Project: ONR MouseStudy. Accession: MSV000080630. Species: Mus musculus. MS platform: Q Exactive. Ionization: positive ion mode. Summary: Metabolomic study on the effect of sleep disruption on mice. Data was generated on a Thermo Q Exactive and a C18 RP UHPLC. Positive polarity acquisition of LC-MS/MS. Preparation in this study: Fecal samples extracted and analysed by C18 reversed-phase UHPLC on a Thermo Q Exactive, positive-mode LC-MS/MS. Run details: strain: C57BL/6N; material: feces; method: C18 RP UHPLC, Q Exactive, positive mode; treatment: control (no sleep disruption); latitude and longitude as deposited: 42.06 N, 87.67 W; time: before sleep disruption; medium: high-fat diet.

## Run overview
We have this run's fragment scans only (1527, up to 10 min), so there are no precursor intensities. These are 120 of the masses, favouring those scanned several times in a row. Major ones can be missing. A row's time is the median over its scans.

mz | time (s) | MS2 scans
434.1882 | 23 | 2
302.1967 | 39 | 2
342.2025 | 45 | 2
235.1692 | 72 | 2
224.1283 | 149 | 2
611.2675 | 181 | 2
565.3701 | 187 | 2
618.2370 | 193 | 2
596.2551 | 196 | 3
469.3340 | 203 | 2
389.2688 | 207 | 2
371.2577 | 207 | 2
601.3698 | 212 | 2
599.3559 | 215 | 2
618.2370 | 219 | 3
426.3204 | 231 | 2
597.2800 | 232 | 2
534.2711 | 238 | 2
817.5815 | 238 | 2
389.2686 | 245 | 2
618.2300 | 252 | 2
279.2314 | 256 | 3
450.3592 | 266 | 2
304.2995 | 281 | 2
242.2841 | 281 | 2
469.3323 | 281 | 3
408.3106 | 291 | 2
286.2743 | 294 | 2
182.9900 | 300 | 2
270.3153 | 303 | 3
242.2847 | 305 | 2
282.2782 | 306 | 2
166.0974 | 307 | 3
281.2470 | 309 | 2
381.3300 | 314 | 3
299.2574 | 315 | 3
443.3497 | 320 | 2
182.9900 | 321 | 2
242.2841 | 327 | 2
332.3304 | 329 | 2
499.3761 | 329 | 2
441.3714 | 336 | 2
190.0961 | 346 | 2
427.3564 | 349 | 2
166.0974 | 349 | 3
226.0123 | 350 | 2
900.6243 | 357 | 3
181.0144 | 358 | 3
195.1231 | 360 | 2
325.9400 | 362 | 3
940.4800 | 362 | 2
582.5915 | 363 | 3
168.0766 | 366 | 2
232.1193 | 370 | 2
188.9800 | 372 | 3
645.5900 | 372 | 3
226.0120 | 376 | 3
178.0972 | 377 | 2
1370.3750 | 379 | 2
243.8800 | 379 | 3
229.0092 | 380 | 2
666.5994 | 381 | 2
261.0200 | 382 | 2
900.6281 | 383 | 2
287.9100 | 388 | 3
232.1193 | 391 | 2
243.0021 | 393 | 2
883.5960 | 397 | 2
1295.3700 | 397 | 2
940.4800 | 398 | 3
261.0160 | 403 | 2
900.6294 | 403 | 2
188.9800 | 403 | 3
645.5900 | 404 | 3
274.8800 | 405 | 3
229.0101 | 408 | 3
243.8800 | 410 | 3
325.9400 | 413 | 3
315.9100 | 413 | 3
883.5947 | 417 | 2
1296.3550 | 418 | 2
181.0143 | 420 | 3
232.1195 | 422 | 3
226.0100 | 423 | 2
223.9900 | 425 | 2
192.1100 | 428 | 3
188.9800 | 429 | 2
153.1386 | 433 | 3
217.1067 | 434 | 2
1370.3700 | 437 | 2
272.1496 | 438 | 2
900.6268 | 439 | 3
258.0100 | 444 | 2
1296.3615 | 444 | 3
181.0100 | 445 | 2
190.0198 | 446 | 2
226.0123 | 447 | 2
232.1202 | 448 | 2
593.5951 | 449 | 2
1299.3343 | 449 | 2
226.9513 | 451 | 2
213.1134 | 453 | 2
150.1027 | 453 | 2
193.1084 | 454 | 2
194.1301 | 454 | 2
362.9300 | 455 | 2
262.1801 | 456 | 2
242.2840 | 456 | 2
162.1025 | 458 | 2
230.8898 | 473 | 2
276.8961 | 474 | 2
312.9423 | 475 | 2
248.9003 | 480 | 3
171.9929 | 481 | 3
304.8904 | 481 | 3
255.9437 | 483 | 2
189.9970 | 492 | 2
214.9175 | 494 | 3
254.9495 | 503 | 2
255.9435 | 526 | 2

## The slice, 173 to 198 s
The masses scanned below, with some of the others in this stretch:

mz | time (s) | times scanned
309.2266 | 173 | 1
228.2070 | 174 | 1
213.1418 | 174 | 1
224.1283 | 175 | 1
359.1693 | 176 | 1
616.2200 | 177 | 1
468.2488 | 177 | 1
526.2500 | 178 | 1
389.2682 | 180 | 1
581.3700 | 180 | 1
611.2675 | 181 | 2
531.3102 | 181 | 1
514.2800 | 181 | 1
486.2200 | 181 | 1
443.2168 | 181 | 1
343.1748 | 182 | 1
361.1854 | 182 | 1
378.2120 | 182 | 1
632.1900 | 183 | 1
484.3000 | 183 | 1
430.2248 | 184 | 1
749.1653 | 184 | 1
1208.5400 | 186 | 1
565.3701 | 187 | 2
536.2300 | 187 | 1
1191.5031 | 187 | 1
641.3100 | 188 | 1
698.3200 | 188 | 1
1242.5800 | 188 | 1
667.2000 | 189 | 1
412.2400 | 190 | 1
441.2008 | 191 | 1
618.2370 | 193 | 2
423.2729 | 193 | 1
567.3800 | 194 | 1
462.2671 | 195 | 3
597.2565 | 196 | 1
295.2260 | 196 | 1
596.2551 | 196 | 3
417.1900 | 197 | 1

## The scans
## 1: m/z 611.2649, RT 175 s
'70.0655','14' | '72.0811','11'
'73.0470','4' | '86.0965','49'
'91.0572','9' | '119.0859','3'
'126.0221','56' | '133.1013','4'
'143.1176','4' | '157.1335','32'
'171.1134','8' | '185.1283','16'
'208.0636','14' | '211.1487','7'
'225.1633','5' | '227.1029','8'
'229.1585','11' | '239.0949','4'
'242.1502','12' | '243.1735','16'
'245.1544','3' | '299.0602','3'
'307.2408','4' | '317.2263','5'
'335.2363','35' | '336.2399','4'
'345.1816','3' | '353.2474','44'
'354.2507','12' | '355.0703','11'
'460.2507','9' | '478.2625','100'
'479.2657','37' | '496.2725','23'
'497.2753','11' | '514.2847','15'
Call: Ion C26H47N2O10S2+, likely [M+NH4]+ of C26H43NO10S2; structure open. Confidence 0.90.
Fragment ions:
- 514.2847 C26H44NO7S+ (H3NO3S lost)
- 355.0703 C12H19O10S+
- 243.1735 C17H23O+
- 229.1585 C16H21O+
- 227.1029 C10H15N2O4+
- 225.1633 C17H21+
- 211.1487 C16H19+
- 208.0636 C7H14NO4S+
- 185.1283 C9H17N2O2+
- 171.1134 C8H15N2O2+
- 157.1335 C8H17N2O+
- 133.1013 C10H13+
- 126.0221 C2H8NO3S+
- 91.0572 C4H11S+
- 86.0965 C5H12N+
- 72.0811 C4H10N+
- 70.0655 C4H8N+
Candidates for C26H43NO10S2 [M+NH4]+, with the chance of each:
- Taurocholenate sulfate, CC(C=CC(=O)NCCS(=O)(=O)O)C1CCC2C3C(O)CC4CC(OS(=O)(=O)O)CCC4(C)C3CC(O)C12C (0.10)
- CC(CCC(=O)NCCS(=O)(=O)O)C1CCC2C3C(OS(=O)(=O)O)CC4CC(=O)CCC4(C)C3CC(O)C12C (in silico) (0.07)
- CC(CCC(=O)NCCS(=O)(=O)O)C1CCC2C3C(O)CC4CC(=O)CCC4(C)C3CC(OS(=O)(=O)O)C12C (in silico) (0.04)
- something else (0.79)

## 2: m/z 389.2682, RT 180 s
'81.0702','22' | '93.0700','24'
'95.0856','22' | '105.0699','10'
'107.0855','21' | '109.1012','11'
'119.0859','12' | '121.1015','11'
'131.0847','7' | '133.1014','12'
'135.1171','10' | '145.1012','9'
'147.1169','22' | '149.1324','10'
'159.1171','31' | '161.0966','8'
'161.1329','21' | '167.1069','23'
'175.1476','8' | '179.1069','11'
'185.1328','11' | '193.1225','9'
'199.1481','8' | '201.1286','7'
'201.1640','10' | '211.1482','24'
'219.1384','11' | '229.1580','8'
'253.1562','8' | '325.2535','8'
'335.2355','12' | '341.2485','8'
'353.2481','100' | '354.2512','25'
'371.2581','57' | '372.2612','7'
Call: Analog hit: Deoxycholic acid | CC(CCC(=O)O)C1CCC2C3CCC4CC(O)CCC4(C)C3CC(O)C12C | [M+H-H2O]+ | delta +13.9793 | +O -H2. That gives C24H37O4+. The formula is firmer than the structure.
Fragment ions:
- 371.2581 C24H35O3+ (H2O lost)
- 353.2481 C24H33O2+ (2 H2O lost)
- 335.2355 C24H31O+ (3 H2O lost)
- 325.2535 C23H33O+ (CH2O2 + H2O lost)
- 229.1580 C16H21O+
- 211.1482 C16H19+
- 201.1640 C15H21+
- 201.1286 C14H17O+
- 193.1225 C12H17O2+
- 185.1328 C14H17+
- 175.1476 C13H19+
- 161.1329 C12H17+
- 161.0966 C11H13O+
- 159.1171 C12H15+
- 149.1324 C11H17+
- 147.1169 C11H15+
- 145.1012 C11H13+
- 135.1171 C10H15+
- 133.1014 C10H13+
- 131.0847 C10H11+
- 121.1015 C9H13+
- 119.0859 C9H11+
- 109.1012 C8H13+
- 107.0855 C8H11+
- 105.0699 C8H9+
- 95.0856 C7H11+
- 93.0700 C7H9+
- 81.0702 C6H9+

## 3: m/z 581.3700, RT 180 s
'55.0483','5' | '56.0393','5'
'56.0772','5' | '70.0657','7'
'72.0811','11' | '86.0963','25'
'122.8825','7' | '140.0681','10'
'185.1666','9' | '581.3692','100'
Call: Fragments with one fitting formula: 86.0963 C5H12N+, 72.0811 C4H10N+, 70.0657 C4H8N+. No formula scored well. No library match.

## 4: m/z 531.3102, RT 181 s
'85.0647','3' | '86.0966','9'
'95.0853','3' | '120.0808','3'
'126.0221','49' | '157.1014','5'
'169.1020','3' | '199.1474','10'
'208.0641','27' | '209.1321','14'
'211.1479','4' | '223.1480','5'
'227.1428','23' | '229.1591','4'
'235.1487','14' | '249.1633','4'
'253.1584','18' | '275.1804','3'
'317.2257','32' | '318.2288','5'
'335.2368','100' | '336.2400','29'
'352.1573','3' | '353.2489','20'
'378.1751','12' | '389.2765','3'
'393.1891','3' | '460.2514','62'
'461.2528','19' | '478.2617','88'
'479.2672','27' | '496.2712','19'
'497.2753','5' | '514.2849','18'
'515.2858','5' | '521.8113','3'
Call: Ion C26H47N2O7S+, likely [M+NH4]+ of C26H43NO7S; structure open. Confidence 0.96.
Fragment ions:
- 514.2849 C26H44NO7S+ (NH3 lost)
- 496.2712 C26H42NO6S+ (H2O + NH3 lost)
- 478.2617 C26H40NO5S+ (2 H2O + NH3 lost)
- 460.2514 C26H38NO4S+
- 227.1428 C16H19O+
- 211.1479 C16H19+
- 208.0641 C7H14NO4S+
- 199.1474 C15H19+
- 157.1014 C12H13+
- 126.0221 C2H8NO3S+
- 86.0966 C5H12N+
Candidates for C26H43NO7S [M+NH4]+, with the chance of each:
- 7-oxo-taurodeoxycholate, CC(CCC(=O)NCCS(=O)(=O)O)C1CCC2C3C(=O)CC4CC(O)CCC4(C)C3CC(O)C12C (0.44)
- something else (0.56)

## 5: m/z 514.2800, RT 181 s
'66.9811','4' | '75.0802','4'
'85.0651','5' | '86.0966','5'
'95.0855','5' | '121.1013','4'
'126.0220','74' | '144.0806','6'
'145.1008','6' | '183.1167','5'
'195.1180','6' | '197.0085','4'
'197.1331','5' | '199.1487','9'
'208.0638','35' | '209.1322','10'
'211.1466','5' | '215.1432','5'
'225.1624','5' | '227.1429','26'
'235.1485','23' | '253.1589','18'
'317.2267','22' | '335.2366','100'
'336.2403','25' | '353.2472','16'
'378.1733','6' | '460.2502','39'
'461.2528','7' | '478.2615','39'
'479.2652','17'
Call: Appears at about the same time as scan 4, and the two masses fit one molecule, C26H43NO7S, as [M+NH4]+ there and [M+H]+ here. That would make the ion C26H44NO7S+.
Fragment ions:
- 478.2615 C26H40NO5S+ (2 H2O lost)
- 460.2502 C26H38NO4S+ (3 H2O lost)
- 353.2472 C24H33O2+
- 335.2366 C24H31O+
- 317.2267 C24H29+
- 253.1589 C18H21O+
- 235.1485 C18H19+
- 227.1429 C16H19O+
- 225.1624 C17H21+
- 215.1432 C15H19O+
- 209.1322 C16H17+
- 208.0638 C7H14NO4S+
- 199.1487 C15H19+
- 197.1331 C15H17+
- 197.0085 C8H5O6+
- 195.1180 C15H15+
- 183.1167 C14H15+
- 145.1008 C11H13+
- 144.0806 C10H10N+
- 126.0220 C2H8NO3S+
- 95.0855 C7H11+
- 86.0966 C5H12N+
- 85.0651 C5H9O+
- 75.0802 C4H11O+

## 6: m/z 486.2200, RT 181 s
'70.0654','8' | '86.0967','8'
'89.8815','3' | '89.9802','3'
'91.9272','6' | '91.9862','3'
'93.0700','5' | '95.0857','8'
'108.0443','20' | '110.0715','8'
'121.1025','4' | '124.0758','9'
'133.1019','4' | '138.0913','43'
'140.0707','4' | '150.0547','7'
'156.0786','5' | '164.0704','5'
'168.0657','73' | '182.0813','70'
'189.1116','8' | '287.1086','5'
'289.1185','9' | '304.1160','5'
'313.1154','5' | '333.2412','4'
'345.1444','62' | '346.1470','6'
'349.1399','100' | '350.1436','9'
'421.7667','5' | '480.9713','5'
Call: Fragments with one fitting formula: 95.0857 C7H11+, 93.0700 C7H9+, 86.0967 C5H12N+, 70.0654 C4H8N+. No formula scored well. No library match.

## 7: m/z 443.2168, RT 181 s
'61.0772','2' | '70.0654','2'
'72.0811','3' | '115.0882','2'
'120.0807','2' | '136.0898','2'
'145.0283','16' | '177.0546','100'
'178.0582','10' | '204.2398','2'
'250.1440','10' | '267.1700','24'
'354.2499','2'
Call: Ion formula C24H31N2O6+; adduct and structure open. Confidence 0.95.
Fragment ions:
- 267.1700 C14H23N2O3+
- 250.1440 C14H20NO3+
- 177.0546 C10H9O3+
- 145.0283 C9H5O2+

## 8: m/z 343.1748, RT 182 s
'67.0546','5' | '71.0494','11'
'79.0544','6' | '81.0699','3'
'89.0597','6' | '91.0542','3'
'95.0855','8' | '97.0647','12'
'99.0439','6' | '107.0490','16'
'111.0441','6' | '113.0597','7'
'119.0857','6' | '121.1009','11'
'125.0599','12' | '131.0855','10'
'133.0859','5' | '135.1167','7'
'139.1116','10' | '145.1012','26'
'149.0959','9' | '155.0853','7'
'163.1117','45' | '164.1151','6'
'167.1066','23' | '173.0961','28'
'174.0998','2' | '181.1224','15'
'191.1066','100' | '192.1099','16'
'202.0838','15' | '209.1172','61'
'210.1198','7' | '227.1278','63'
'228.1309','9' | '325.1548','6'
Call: Ion formula C17H27O7+; adduct and structure open. Confidence 0.94.
Fragment ions:
- 227.1278 C12H19O4+
- 209.1172 C12H17O3+
- 191.1066 C12H15O2+
- 181.1224 C11H17O2+
- 173.0961 C12H13O+
- 167.1066 C10H15O2+
- 163.1117 C11H15O+
- 155.0853 C12H11+
- 149.0959 C10H13O+
- 145.1012 C11H13+
- 139.1116 C9H15O+
- 135.1167 C10H15+
- 133.0859 C6H13O3+
- 131.0855 C10H11+
- 125.0599 C7H9O2+
- 121.1009 C9H13+
- 119.0857 C9H11+
- 113.0597 C6H9O2+
- 111.0441 C6H7O2+
- 107.0490 C7H7O+
- 99.0439 C5H7O2+
- 97.0647 C6H9O+
- 95.0855 C7H11+
- 89.0597 C4H9O2+
- 79.0544 C6H7+
- 71.0494 C4H7O+
- 67.0546 C5H7+

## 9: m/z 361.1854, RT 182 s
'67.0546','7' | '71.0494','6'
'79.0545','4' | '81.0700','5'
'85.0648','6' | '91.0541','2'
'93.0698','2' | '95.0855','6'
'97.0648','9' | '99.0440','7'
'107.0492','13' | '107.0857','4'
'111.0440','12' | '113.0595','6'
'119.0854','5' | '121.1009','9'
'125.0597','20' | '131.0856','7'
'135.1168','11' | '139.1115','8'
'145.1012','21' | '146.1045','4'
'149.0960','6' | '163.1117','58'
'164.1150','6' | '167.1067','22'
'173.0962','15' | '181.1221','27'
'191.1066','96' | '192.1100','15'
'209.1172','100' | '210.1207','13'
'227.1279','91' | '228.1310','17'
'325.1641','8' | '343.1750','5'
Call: Ion C17H29O8+, likely [M+H]+ of C17H28O8; structure open. Confidence 0.79.
Fragment ions:
- 343.1750 C17H27O7+ (H2O lost)
- 325.1641 C17H25O6+ (2 H2O lost)
- 227.1279 C12H19O4+
- 209.1172 C12H17O3+
- 191.1066 C12H15O2+
- 181.1221 C11H17O2+
- 173.0962 C12H13O+
- 167.1067 C10H15O2+
- 163.1117 C11H15O+
- 149.0960 C10H13O+
- 145.1012 C11H13+
- 139.1115 C9H15O+
- 135.1168 C10H15+
- 131.0856 C10H11+
- 125.0597 C7H9O2+
- 121.1009 C9H13+
- 119.0854 C9H11+
- 113.0595 C6H9O2+
- 111.0440 C6H7O2+
- 107.0492 C7H7O+
- 99.0440 C5H7O2+
- 97.0648 C6H9O+
- 95.0855 C7H11+
- 85.0648 C5H9O+
- 81.0700 C6H9+
- 71.0494 C4H7O+
- 67.0546 C5H7+

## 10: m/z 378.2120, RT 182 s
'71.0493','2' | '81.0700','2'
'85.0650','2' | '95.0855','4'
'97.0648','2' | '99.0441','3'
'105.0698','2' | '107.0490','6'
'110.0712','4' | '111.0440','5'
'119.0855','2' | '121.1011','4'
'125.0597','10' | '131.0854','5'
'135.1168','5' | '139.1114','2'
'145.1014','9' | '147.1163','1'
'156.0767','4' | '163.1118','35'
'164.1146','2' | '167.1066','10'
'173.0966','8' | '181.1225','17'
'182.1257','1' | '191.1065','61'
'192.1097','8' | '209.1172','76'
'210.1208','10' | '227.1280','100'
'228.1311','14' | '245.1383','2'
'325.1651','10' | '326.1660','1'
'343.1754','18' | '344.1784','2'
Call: Comes out with scan 9, and the two masses fit one molecule, C17H28O8, as [M+H]+ there and [M+NH4]+ here. The ion is then C17H32NO8+.
Fragment ions:
- 343.1754 C17H27O7+ (H2O + NH3 lost)
- 325.1651 C17H25O6+ (2 H2O + NH3 lost)
- 227.1280 C12H19O4+
- 191.1065 C12H15O2+
- 181.1225 C11H17O2+
- 173.0966 C12H13O+
- 167.1066 C10H15O2+
- 163.1118 C11H15O+
- 145.1014 C11H13+
- 135.1168 C10H15+
- 131.0854 C10H11+
- 125.0597 C7H9O2+
- 121.1011 C9H13+
- 111.0440 C6H7O2+
- 107.0490 C7H7O+
- 95.0855 C7H11+

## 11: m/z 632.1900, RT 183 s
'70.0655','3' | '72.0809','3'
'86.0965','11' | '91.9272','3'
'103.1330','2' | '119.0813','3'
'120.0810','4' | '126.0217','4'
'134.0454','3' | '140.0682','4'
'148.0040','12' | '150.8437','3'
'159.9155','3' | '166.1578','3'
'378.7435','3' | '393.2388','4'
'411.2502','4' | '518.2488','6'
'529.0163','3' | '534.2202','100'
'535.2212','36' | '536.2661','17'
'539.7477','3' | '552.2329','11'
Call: Neutral losses: SO3 to 552.2329. Fragments with one fitting formula: 86.0965 C5H12N+. No formula scored well. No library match.

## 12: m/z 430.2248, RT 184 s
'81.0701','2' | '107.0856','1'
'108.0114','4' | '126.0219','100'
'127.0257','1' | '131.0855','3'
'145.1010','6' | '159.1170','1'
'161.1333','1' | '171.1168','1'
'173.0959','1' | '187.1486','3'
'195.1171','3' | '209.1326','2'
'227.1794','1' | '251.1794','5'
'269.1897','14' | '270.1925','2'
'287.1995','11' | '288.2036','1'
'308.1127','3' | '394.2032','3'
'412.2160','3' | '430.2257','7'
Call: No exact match. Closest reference: taurohyocholic acid, CC(CCC(=O)NCCS(=O)(=O)O)C1CCC2C3C(O)C(O)C4CC(O)CCC4(C)C3CCC12C ([M+H-H2O]+ 498.2884), shifted by -68.0626 (-C5H8). That gives C21H36NO6S+. The formula is firmer than the structure.
Fragment ions:
- 430.2257 C21H36NO6S+ precursor
- 412.2160 C21H34NO5S+ (H2O lost)
- 394.2032 C21H32NO4S+ (2 H2O lost)
- 287.1995 C19H27O2+
- 269.1897 C19H25O+
- 251.1794 C19H23+
- 161.1333 C12H17+
- 159.1170 C12H15+
- 145.1010 C11H13+
- 131.0855 C10H11+
- 126.0219 C2H8NO3S+
- 108.0114 C2H6NO2S+
- 107.0856 C8H11+
- 81.0701 C6H9+

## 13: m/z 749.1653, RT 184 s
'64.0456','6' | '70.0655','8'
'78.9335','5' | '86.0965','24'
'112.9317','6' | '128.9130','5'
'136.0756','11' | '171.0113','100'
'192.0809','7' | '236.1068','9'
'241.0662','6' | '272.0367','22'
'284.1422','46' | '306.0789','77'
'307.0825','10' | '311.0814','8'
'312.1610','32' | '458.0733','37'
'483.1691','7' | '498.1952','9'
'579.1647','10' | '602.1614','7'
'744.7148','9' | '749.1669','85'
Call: C37H36N2O9S3, [M+H]+: Acid Blue 9 or an isomer (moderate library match). CCN(Cc1cccc(S(=O)(=O)[O-])c1)c1ccc(C(=C2C=CC(=[N+](CC)Cc3cccc(S(=O)(=O)O)c3)C=C2)c2ccccc2S(=O)(=O)O)cc1.
Fragment ions:
- 749.1669 C37H37N2O9S3+ precursor
- 306.0789 C15H16NO4S+
- 284.1422 C21H18N+
- 272.0367 C14H10NO3S+
- 236.1068 C16H14NO+
- 192.0809 C14H10N+
- 171.0113 C7H7O3S+
- 136.0756 C8H10NO+

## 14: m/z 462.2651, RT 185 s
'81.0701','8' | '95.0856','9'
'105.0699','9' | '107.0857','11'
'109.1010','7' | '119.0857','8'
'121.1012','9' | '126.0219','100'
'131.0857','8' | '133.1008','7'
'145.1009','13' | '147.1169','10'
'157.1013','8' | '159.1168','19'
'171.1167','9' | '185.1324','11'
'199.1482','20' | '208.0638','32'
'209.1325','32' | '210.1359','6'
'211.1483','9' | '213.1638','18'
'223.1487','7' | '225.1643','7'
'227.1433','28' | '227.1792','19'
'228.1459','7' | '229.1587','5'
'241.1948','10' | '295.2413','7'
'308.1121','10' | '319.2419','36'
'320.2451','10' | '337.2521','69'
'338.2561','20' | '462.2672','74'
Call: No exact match. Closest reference: Taurodeoxycholic acid, CC(CCC(=O)NCCS(=O)(=O)O)C1CCC2C3CCC4CC(O)CCC4(C)C3CC(O)C12C ([M+H-2H2O]+ 464.2829), shifted by -2.0157 (-H2). Ion formula C26H40NO4S+. The link is tentative.
Fragment ions:
- 462.2672 C26H40NO4S+ precursor
- 337.2521 C24H33O+
- 319.2419 C24H31+
- 241.1948 C18H25+
- 229.1587 C16H21O+
- 227.1792 C17H23+
- 227.1433 C16H19O+
- 225.1643 C17H21+
- 223.1487 C17H19+
- 213.1638 C16H21+
- 211.1483 C16H19+
- 209.1325 C16H17+
- 208.0638 C7H14NO4S+
- 199.1482 C15H19+
- 185.1324 C14H17+
- 171.1167 C13H15+
- 159.1168 C12H15+
- 157.1013 C12H13+
- 147.1169 C11H15+
- 145.1009 C11H13+
- 133.1008 C10H13+
- 131.0857 C10H11+
- 126.0219 C2H8NO3S+
- 121.1012 C9H13+
- 119.0857 C9H11+
- 109.1010 C8H13+
- 107.0857 C8H11+
- 105.0699 C8H9+

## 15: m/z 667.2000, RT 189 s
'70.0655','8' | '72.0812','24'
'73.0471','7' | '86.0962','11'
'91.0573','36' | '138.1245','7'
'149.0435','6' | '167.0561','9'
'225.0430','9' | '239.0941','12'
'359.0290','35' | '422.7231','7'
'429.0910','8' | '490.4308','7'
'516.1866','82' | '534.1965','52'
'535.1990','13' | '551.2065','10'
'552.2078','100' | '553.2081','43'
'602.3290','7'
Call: Fragments with one fitting formula: 86.0962 C5H12N+, 72.0812 C4H10N+, 70.0655 C4H8N+. No formula scored well. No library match.

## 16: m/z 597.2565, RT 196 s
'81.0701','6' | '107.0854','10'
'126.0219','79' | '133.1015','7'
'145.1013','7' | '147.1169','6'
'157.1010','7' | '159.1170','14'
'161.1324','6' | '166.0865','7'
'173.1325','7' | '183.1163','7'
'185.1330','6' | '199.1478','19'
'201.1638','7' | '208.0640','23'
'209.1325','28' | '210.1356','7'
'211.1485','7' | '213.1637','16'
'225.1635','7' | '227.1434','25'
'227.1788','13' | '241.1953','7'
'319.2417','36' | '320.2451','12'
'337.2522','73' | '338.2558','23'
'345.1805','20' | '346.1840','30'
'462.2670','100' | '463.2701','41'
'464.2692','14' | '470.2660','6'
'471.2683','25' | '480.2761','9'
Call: Tentatively 3-Sulfocholyltaurine, CC(CCC(=O)NCCS(=O)(=O)O)C1CCC2C3C(O)CC4CC(OS(=O)(=O)O)CCC4(C)C3CC(O)C12C or a related isomer (C26H45NO10S2, [M+H]+). The selected precursor is its M+1 isotope peak. Confidence 0.51.

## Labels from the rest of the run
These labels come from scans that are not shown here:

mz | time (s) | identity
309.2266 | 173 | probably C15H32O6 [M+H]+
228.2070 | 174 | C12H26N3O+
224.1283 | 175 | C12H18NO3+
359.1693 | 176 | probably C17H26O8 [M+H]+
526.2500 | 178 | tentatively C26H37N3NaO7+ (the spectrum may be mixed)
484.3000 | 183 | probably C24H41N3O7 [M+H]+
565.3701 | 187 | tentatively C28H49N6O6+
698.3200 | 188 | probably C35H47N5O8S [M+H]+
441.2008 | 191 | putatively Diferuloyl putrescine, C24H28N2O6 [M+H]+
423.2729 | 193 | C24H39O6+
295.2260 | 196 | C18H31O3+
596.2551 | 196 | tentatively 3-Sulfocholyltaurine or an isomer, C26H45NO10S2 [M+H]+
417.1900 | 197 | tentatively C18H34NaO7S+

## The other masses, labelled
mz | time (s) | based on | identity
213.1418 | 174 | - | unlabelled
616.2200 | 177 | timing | probably [M+Na]+ of the molecule that gives 611.2675 (C26H43NO10S2)
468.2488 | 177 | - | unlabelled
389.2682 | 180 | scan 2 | C24H37O4+
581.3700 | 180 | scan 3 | unlabelled
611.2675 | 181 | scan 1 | probably C26H43NO10S2 [M+NH4]+
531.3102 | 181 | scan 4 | probably C26H43NO7S [M+NH4]+
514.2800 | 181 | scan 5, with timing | probably [M+H]+ of the molecule that gives 531.3102 (C26H43NO7S)
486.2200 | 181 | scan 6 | unlabelled
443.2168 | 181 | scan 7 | C24H31N2O6+
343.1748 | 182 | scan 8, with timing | probably [M+H-H2O]+ of the molecule that gives 361.1854 (C17H28O8)
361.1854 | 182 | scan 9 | probably C17H28O8 [M+H]+
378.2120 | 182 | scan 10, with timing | probably [M+NH4]+ of the molecule that gives 361.1854 (C17H28O8)
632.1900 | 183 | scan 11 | unlabelled
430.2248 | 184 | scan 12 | C21H36NO6S+
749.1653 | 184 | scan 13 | tentatively Acid Blue 9 or an isomer, C37H36N2O9S3 [M+H]+, usually a lab contaminant
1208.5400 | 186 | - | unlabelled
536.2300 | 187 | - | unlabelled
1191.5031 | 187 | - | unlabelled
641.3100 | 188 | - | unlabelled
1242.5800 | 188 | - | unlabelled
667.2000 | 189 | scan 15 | unlabelled
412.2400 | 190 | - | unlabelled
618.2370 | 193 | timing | probably [M+Na]+ of the molecule that gives 596.2551 (tentatively 3-Sulfocholyltaurine or an isomer)
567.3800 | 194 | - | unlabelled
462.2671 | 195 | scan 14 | C26H40NO4S+
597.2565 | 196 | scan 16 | perhaps an isotope peak of C26H46NO10S2+

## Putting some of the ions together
- At 181 s, 2 masses probably come from one molecule, C26H43NO10S2: 611.2675 [M+NH4]+ and 616.2200 [M+Na]+.
- At 181 s, 2 masses probably come from one molecule, C26H43NO7S: 531.3102 [M+NH4]+ and 514.2800 [M+H]+.
- At 182 s, 3 masses probably come from one molecule, C17H28O8: 361.1854 [M+H]+, 378.2120 [M+NH4]+ and 343.1748 [M+H-H2O]+.
- At 196 s, 2 masses probably come from one molecule, tentatively 3-Sulfocholyltaurine or an isomer (C26H45NO10S2): 596.2551 [M+H]+ and 618.2370 [M+Na]+.